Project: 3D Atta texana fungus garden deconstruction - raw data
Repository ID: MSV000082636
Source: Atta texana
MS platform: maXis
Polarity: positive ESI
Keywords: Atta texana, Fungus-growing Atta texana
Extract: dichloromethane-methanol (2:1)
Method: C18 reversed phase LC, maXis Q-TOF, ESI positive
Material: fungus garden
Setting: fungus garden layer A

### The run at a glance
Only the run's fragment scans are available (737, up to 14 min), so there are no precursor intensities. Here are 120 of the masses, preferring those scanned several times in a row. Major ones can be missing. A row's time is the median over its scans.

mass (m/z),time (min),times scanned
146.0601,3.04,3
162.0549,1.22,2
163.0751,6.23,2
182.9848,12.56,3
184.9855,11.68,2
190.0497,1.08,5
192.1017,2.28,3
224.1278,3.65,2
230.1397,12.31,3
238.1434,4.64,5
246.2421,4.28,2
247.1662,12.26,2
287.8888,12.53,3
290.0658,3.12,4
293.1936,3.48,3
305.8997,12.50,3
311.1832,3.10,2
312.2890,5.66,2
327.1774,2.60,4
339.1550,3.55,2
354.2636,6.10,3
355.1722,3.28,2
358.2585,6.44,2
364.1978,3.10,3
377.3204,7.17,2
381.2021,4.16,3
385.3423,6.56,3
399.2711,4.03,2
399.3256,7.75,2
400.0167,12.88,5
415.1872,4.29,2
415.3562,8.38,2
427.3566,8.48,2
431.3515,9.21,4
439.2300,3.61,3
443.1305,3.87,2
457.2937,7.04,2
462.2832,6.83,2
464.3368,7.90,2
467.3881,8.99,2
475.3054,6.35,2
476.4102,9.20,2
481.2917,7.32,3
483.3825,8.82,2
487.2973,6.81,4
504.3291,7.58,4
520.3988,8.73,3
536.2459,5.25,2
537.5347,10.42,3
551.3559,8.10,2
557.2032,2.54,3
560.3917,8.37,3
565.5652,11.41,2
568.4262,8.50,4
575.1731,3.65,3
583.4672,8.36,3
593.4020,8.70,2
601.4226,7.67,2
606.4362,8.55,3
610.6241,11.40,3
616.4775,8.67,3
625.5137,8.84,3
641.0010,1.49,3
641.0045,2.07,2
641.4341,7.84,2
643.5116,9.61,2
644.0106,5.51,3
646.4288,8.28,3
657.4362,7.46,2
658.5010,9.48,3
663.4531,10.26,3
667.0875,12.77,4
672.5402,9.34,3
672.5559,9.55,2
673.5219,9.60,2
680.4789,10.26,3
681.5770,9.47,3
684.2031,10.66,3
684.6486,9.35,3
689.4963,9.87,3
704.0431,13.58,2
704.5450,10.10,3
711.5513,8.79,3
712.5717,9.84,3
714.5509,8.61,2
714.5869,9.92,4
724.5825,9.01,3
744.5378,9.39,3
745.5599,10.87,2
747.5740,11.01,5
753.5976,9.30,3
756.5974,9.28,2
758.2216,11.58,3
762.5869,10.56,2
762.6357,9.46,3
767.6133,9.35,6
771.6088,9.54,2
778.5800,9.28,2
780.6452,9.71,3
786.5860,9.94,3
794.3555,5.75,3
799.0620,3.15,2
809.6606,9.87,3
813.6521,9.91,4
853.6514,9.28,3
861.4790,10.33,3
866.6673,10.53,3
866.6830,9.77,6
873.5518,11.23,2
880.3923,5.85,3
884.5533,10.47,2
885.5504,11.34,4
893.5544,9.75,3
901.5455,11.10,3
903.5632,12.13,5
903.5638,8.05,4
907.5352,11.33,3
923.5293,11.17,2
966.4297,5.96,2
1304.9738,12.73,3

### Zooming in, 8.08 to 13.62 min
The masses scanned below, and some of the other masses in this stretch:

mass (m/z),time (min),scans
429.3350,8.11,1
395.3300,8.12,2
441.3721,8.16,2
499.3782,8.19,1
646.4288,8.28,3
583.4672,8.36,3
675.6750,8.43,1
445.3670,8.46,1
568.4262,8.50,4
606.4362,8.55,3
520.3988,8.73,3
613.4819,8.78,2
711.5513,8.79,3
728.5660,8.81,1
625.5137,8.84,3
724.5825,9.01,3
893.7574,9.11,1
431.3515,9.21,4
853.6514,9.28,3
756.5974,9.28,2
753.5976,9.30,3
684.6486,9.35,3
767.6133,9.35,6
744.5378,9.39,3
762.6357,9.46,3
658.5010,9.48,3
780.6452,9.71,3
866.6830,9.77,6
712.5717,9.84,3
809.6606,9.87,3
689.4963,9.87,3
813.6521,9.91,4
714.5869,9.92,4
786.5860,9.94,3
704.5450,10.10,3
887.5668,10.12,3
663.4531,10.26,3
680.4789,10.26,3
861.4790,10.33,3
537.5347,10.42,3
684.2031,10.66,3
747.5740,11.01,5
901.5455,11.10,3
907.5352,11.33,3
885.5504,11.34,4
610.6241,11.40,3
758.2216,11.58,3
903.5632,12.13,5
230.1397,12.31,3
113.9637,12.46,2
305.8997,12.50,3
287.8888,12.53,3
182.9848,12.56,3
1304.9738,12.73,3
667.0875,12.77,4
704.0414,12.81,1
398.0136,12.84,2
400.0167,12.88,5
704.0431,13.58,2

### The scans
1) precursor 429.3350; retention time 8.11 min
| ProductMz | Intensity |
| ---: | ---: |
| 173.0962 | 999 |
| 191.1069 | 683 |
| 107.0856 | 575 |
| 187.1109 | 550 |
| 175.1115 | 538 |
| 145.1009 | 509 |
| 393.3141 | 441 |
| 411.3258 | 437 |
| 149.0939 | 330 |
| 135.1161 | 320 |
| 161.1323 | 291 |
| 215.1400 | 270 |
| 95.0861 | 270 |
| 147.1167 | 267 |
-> Likely formula C28H44O3 ([M+H]+, ion C28H45O3+). Estimated probability 0.76. Likely class: Steroids and steroid derivatives.
Structure candidates for C28H44O3 [M+H]+, most likely first: Ergosterol peroxide, CC(C)C(C)C=CC(C)C1CCC2C1(C)CCC1C23C=CC2(CC(O)CCC12C)OO3: 30% | CC(C)CC=CC(C)C1CCC2C1(C)CCC1C23C=CC2(CC(C)(O)CCC12C)OO3: 9% | CC(C)C(C)C=CC(C)C1CCC2(C)C1CCC1C3(C)CCC(O)CC34C=CC12OO4: 4% | not listed: 57%
Annotated peaks: 95.0861 = C7H11+ | 107.0856 = C8H11+ | 135.1161 = C10H15+ | 145.1009 = C11H13+ | 147.1167 = C11H15+ | 161.1323 = C12H17+ | 173.0962 = C12H13O+ | 175.1115 = C12H15O+ | 187.1109 = C13H15O+ | 191.1069 = C12H15O2+ | 393.3141 = C28H41O+ | 411.3258 = C28H43O2+

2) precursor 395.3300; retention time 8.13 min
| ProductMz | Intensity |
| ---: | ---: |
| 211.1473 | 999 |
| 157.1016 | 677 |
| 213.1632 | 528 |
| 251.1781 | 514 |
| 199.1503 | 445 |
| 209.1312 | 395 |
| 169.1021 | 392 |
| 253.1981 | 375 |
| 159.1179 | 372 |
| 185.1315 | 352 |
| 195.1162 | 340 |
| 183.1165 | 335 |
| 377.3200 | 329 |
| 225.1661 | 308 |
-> Ion formula C28H43O+; adduct and structure open. Estimated probability 1.00. Likely class: Steroids and steroid derivatives.
Structure candidates, most likely first: Cerevisterol, CC(C)C(C)C=CC(C)C1CCC2C3=CC(O)C4(O)CC(O)CCC4(C)C3CCC21C as [M+H-2H2O]+: 17% | ergosta-5,7,22,24(28)-tetraen-3beta-ol, C=C(C=CC(C)C1CCC2C3=CC=C4CC(O)CCC4(C)C3CCC21C)C(C)C as [M+H]+: 14% | 2beta,3beta,12alpha-trihydroxyergosta-7,22-diene, CC(C)C(C)C=CC(C)C1CCC2C3=CCC4CC(O)C(O)CC4(C)C3CC(O)C21C as [M+H-2H2O]+: 6% | not listed: 63%
Annotated peaks: 157.1016 = C12H13+ | 183.1165 = C14H15+ | 185.1315 = C14H17+ | 195.1162 = C15H15+ | 209.1312 = C16H17+ | 211.1473 = C16H19+ | 213.1632 = C16H21+ | 251.1781 = C19H23+ | 377.3200 = C28H41+

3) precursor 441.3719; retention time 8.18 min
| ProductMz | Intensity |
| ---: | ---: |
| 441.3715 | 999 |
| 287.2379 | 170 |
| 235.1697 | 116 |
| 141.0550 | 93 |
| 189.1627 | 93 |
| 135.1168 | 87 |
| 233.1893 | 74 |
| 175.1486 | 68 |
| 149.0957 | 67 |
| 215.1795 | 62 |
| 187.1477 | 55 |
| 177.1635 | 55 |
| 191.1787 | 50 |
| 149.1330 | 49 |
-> Formula C30H48O2, ion [M+H]+. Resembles 11-oxo-alpha-amyrin (CC1CCC2(C)CCC3(C)C(=CC(=O)C4C5(C)CCC(O)C(C)(C)C5CCC43C)C2C1C) but not peak for peak; possibly an isomer. (Prenol lipids).
Annotated peaks: 135.1168 = C10H15+ | 149.0957 = C10H13O+ | 149.1330 = C11H17+ | 175.1486 = C13H19+ | 177.1635 = C13H21+ | 187.1477 = C14H19+ | 189.1627 = C14H21+ | 191.1787 = C14H23+ | 215.1795 = C16H23+ | 233.1893 = C16H25O+ | 235.1697 = C15H23O2+ | 287.2379 = C20H31O+ | 441.3715 = precursor

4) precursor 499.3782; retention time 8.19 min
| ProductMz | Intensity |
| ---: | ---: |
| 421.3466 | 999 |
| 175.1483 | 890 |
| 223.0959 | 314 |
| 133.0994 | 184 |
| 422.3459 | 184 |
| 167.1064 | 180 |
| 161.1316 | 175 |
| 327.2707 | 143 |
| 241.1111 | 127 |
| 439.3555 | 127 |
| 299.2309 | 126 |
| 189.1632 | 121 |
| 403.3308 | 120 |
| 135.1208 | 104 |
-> Ion formula C32H51O4+; adduct and structure open. Estimated probability 1.00.
Annotated peaks: 161.1316 = C12H17+ | 167.1064 = C10H15O2+ | 175.1483 = C13H19+ | 189.1632 = C14H21+ | 223.0959 = C12H15O4+ | 421.3466 = C30H45O+ | 439.3555 = C30H47O2+

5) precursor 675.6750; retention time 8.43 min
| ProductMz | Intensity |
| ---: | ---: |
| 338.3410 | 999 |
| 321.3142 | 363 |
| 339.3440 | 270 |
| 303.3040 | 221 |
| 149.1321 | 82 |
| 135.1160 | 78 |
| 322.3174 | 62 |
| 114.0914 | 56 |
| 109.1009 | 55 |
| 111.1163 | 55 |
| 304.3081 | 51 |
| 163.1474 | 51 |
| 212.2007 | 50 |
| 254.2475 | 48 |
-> Ion formula C44H87N2O2+; adduct and structure open. Estimated probability 0.99. Likely class: Fatty Acyls.
Annotated peaks: 109.1009 = C8H13+ | 111.1163 = C8H15+ | 114.0914 = C6H12NO+ | 135.1160 = C10H15+ | 149.1321 = C11H17+ | 163.1474 = C12H19+ | 212.2007 = C13H26NO+ | 254.2475 = C16H32NO+ | 303.3040 = C22H39+ | 321.3142 = C22H41O+ | 338.3410 = C22H44NO+

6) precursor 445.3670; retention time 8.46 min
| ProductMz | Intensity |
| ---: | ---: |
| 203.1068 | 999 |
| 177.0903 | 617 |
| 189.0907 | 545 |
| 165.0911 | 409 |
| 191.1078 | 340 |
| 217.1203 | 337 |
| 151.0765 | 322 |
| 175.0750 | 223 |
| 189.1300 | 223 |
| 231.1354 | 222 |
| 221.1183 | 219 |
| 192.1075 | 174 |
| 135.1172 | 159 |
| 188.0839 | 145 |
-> Ion formula C29H49O3+; adduct and structure open. Estimated probability 0.91.
Structure candidates for C29H48O3 [M+H]+, most likely first: CC(=CC(=O)c1c(C)c(O)c(C)c(C)c1O)CCCC(C)CCCC(C)CCCC(C)C: 8% | CC(C)=CCCC(C)CCCC(C)CCCC1(C)Oc2c(C)c(C)c(O)c(C)c2CC1O (in silico): 4% | Cc1c(C)c2c(c(C)c1O)CC(=O)C(C)(CCCC(C)CCCC(C)CCCC(C)C)O2: 3% | not listed: 85%
Annotated peaks: 135.1172 = C10H15+ | 165.0911 = C10H13O2+ | 175.0750 = C11H11O2+ | 177.0903 = C11H13O2+ | 188.0839 = C12H12O2+• | 189.0907 = C12H13O2+ | 203.1068 = C13H15O2+

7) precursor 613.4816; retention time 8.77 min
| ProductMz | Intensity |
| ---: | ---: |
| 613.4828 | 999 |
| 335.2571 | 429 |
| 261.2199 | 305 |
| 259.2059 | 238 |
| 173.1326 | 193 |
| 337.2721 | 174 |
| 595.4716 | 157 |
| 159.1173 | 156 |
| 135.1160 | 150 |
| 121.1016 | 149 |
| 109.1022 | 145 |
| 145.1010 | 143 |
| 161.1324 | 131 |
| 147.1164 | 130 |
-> Likely formula C39H64O5 ([M+H]+, ion C39H65O5+). Estimated probability 0.94. Likely class: Glycerolipids.
Annotated peaks: 121.1016 = C9H13+ | 135.1160 = C10H15+ | 145.1010 = C11H13+ | 147.1164 = C11H15+ | 159.1173 = C12H15+ | 161.1324 = C12H17+ | 173.1326 = C13H17+ | 259.2059 = C18H27O+ | 261.2199 = C18H29O+ | 335.2571 = C21H35O3+ | 337.2721 = C21H37O3+ | 595.4716 = C39H63O4+ | 613.4828 = precursor

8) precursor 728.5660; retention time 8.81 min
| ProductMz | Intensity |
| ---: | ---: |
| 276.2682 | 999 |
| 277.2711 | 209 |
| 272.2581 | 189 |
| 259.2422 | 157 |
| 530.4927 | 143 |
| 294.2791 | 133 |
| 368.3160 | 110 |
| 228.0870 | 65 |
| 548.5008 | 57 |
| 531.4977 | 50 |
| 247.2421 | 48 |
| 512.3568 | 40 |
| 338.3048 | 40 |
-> Lipid HexCer 35:2;O3 (C41H77NO9, [M+H]+); chains and positions are not fixed. Estimated probability 0.95.
Annotated peaks: 228.0870 = C10H14NO5+ | 247.2421 = C18H31+ | 259.2422 = C19H31+ | 272.2581 = C16H34NO2+ | 276.2682 = C19H34N+ | 294.2791 = C19H36NO+ | 338.3048 = C21H40NO2+ | 368.3160 = C22H42NO3+ | 512.3568 = C28H50NO7+ | 530.4927 = C35H64NO2+ | 548.5008 = C35H66NO3+

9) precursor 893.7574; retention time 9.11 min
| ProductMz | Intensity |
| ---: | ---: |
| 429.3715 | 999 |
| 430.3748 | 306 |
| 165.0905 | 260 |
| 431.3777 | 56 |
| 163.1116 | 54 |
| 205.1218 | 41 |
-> Ion formula C58H101O6+; adduct and structure open. Estimated probability 0.97.
Annotated peaks: 163.1116 = C11H15O+ | 165.0905 = C10H13O2+ | 205.1218 = C13H17O2+ | 429.3715 = C29H49O2+

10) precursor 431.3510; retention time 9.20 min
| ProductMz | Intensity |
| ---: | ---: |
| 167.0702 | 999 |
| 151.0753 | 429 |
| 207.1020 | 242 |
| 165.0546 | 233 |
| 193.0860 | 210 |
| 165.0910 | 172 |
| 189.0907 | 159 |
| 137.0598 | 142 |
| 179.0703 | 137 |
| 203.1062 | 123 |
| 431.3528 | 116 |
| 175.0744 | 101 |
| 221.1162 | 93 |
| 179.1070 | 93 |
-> Ion formula probably C28H47O3+. Estimated probability 0.72.
Annotated peaks: 137.0598 = C8H9O2+ | 151.0753 = C9H11O2+ | 165.0546 = C9H9O3+ | 165.0910 = C10H13O2+ | 167.0702 = C9H11O3+ | 175.0744 = C11H11O2+ | 179.0703 = C10H11O3+ | 179.1070 = C11H15O2+ | 189.0907 = C12H13O2+ | 193.0860 = C11H13O3+ | 203.1062 = C13H15O2+ | 207.1020 = C12H15O3+ | 221.1162 = C13H17O3+ | 431.3528 = precursor

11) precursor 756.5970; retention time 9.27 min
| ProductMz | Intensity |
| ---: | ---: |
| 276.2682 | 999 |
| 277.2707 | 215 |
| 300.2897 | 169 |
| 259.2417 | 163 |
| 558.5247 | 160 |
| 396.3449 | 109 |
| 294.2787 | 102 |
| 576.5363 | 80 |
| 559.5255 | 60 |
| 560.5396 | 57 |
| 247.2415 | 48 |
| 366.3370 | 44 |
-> Likely formula C43H81NO9 ([M+H]+, ion C43H82NO9+). Estimated probability 1.00. Likely class: Sphingolipids.
Annotated peaks: 247.2415 = C18H31+ | 259.2417 = C19H31+ | 276.2682 = C19H34N+ | 294.2787 = C19H36NO+ | 300.2897 = C18H38NO2+ | 366.3370 = C23H44NO2+ | 396.3449 = C24H46NO3+ | 558.5247 = C37H68NO2+ | 560.5396 = C37H70NO2+ | 576.5363 = C37H70NO3+

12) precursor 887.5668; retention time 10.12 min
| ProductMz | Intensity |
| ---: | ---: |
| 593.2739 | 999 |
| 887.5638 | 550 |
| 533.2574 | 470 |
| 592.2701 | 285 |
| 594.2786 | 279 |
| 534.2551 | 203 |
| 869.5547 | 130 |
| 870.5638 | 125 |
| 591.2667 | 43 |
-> Likely formula C55H74N4O6 ([M+H]+, ion C55H75N4O6+). Estimated probability 0.96. Likely class: Tetrapyrroles and derivatives.
Annotated peaks: 533.2574 = C35H35NO4+• | 592.2701 = C37H38NO6+ | 593.2739 = C35H37N4O5+ | 869.5547 = C55H73N4O5+ | 870.5638 = C55H74N4O5+• | 887.5638 = precursor

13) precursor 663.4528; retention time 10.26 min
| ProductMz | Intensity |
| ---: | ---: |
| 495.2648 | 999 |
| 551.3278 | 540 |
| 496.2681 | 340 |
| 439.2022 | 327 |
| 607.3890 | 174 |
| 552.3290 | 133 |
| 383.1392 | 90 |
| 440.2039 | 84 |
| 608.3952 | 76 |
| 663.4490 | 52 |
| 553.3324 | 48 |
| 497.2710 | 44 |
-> Tris(2,4-di-tert-butylphenyl)phosphate, C42H63O4P, [M+H]+, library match (level 2). SMILES CC(C)(C)c1ccc(OP(=O)(Oc2ccc(C(C)(C)C)cc2C(C)(C)C)Oc2ccc(C(C)(C)C)cc2C(C)(C)C)c(C(C)(C)C)c1. Compound class: Organic phosphoric acids and derivatives.
Annotated peaks: 383.1392 = C22H24O4P+ | 439.2022 = C26H32O4P+ | 495.2648 = C30H40O4P+ | 551.3278 = C34H48O4P+ | 607.3890 = C38H56O4P+ | 663.4490 = precursor

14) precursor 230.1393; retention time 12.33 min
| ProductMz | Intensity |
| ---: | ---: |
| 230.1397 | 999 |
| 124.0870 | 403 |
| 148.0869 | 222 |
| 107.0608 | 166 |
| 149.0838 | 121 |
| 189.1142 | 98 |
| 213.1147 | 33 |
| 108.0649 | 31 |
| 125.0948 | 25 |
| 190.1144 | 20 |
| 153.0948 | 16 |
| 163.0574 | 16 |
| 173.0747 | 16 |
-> Ion formula C12H16N5+; adduct and structure open. Estimated probability 1.00. Likely class: Diazines.
Annotated peaks: 107.0608 = C6H7N2+ | 124.0870 = C6H10N3+ | 148.0869 = C8H10N3+ | 189.1142 = C10H13N4+ | 230.1397 = precursor

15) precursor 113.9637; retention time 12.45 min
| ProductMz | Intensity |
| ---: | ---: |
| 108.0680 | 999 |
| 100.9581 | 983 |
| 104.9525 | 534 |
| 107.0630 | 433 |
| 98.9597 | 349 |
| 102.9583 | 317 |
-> Likely inorganic or metal-containing ion. This scan alone may not settle the call. Estimated probability 0.77.

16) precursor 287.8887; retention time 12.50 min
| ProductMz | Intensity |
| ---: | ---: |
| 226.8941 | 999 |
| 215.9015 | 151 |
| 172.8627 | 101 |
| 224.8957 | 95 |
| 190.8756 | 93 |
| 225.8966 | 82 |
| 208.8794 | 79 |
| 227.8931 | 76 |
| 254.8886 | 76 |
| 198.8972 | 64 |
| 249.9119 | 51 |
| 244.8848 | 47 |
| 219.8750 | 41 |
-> Likely inorganic or metal-containing ion. Estimated probability 0.80.

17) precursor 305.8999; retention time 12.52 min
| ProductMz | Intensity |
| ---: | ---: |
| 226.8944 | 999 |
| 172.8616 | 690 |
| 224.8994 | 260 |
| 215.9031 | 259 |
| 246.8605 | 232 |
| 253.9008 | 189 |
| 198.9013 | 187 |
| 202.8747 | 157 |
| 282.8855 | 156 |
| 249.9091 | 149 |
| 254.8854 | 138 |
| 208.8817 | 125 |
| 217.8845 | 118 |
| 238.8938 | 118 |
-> Likely inorganic or metal-containing ion. Estimated probability 0.65.

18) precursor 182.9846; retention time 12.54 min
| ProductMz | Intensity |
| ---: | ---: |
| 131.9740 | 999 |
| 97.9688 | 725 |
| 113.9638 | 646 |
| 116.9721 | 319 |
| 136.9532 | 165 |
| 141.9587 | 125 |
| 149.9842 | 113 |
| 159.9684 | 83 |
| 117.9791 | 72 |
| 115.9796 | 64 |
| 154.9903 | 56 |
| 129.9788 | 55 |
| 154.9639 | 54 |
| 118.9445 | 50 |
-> Likely inorganic or metal-containing ion. Estimated probability 0.80.

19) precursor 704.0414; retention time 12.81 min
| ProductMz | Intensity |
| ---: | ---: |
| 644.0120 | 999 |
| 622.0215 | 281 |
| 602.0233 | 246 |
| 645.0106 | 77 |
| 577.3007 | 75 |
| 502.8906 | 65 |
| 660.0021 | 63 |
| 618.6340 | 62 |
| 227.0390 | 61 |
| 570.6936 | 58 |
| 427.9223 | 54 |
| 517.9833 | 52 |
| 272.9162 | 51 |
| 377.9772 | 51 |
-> Ion C19H22ClF3N3O20+; neutral C19H21ClF3N3O20, RDBE 9; structure open.
Annotated peaks: 644.0120 = C18H18ClF3NO19+ | 660.0021 = C18H18ClF3NO20+

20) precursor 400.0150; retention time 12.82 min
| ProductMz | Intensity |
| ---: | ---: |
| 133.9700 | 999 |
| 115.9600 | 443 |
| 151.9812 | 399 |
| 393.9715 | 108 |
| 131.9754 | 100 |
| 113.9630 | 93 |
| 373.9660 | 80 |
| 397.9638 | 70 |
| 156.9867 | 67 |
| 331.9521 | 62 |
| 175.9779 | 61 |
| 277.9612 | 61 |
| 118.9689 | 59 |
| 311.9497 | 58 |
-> Likely inorganic or metal-containing ion. Estimated probability 0.80.

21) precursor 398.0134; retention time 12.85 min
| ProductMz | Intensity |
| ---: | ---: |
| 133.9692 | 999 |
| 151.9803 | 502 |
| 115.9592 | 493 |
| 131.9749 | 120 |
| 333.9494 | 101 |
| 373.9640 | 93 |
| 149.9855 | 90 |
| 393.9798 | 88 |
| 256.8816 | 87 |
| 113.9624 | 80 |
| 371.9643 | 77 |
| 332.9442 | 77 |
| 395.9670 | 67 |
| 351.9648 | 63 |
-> Likely inorganic or metal-containing ion. Estimated probability 0.80.

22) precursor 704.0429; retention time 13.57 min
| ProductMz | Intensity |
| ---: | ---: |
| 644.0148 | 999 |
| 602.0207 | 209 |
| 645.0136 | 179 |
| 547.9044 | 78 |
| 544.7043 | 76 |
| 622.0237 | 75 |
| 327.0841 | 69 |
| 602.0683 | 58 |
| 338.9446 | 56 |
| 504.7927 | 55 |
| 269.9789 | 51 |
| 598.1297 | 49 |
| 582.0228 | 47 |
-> Formula C19H21ClF3N3O20 ([M+H]+), rings plus double bonds: 9. No structure assigned.
Annotated peaks: 644.0148 = C17H19ClF2N2O20+• | 645.0136 = C16H18ClF2N3O20+•

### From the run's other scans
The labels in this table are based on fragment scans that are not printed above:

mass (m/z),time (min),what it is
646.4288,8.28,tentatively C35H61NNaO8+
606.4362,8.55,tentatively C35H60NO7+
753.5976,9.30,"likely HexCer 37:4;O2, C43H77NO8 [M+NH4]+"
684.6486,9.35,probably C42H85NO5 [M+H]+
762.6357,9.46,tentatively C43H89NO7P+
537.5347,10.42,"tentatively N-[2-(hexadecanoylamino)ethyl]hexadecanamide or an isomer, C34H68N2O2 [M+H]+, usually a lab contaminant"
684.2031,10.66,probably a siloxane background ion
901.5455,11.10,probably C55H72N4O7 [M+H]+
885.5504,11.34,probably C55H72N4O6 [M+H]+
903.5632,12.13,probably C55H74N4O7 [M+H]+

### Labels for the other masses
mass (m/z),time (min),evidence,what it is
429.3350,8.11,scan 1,probably C28H44O3 [M+H]+
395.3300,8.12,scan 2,C28H43O+
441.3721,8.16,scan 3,"tentatively 11-oxo-alpha-amyrin or an isomer, C30H48O2 [M+H]+"
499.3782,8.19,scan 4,C32H51O4+
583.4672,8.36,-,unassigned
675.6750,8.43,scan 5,C44H87N2O2+
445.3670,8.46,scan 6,C29H49O3+
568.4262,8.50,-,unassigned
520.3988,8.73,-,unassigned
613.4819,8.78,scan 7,probably C39H64O5 [M+H]+
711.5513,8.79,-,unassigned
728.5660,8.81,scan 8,"HexCer 35:2;O3, C41H77NO9 [M+H]+"
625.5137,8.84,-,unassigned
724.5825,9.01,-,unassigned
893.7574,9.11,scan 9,C58H101O6+
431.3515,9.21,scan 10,tentatively C28H47O3+
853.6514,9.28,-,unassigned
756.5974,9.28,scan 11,probably C43H81NO9 [M+H]+
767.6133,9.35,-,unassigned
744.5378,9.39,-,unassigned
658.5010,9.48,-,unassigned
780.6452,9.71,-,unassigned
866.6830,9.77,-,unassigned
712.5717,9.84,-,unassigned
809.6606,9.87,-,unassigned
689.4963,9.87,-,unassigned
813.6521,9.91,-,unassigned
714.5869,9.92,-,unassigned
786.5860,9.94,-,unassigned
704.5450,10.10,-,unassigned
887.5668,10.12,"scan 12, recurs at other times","probably C55H74N4O6 [M+H]+ (perhaps background, or a peak's tail)"
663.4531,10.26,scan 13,"putatively Tris(2,4-di-tert-butylphenyl)phosphate, C42H63O4P [M+H]+, usually a lab contaminant"
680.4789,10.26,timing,"probably [M+NH4]+ of the molecule that gives 663.4531 (putatively Tris(2,4-di-tert-butylphenyl)phosphate), usually a lab contaminant"
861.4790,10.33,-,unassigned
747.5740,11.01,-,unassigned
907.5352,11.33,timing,probably [M+Na]+ of the molecule that gives 885.5504 (C55H72N4O6)
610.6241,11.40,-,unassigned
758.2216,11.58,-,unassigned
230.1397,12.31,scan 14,C12H16N5+
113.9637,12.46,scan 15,probably an inorganic or metal-containing ion
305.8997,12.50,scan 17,probably an inorganic or metal-containing ion
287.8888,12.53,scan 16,probably an inorganic or metal-containing ion
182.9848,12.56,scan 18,probably an inorganic or metal-containing ion
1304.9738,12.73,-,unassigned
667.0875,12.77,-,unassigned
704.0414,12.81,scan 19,C19H22ClF3N3O20+
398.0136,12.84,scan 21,probably an inorganic or metal-containing ion
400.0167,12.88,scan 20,probably an inorganic or metal-containing ion
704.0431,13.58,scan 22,probably C19H21ClF3N3O20 [M+H]+

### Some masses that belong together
- At 10.26 min, 2 masses probably come from one molecule, putatively Tris(2,4-di-tert-butylphenyl)phosphate (C42H63O4P), usually a lab contaminant: 663.4531 [M+H]+ and 680.4789 [M+NH4]+.
- At 11.34 min, 2 masses probably come from one molecule, C55H72N4O6: 885.5504 [M+H]+ and 907.5352 [M+Na]+.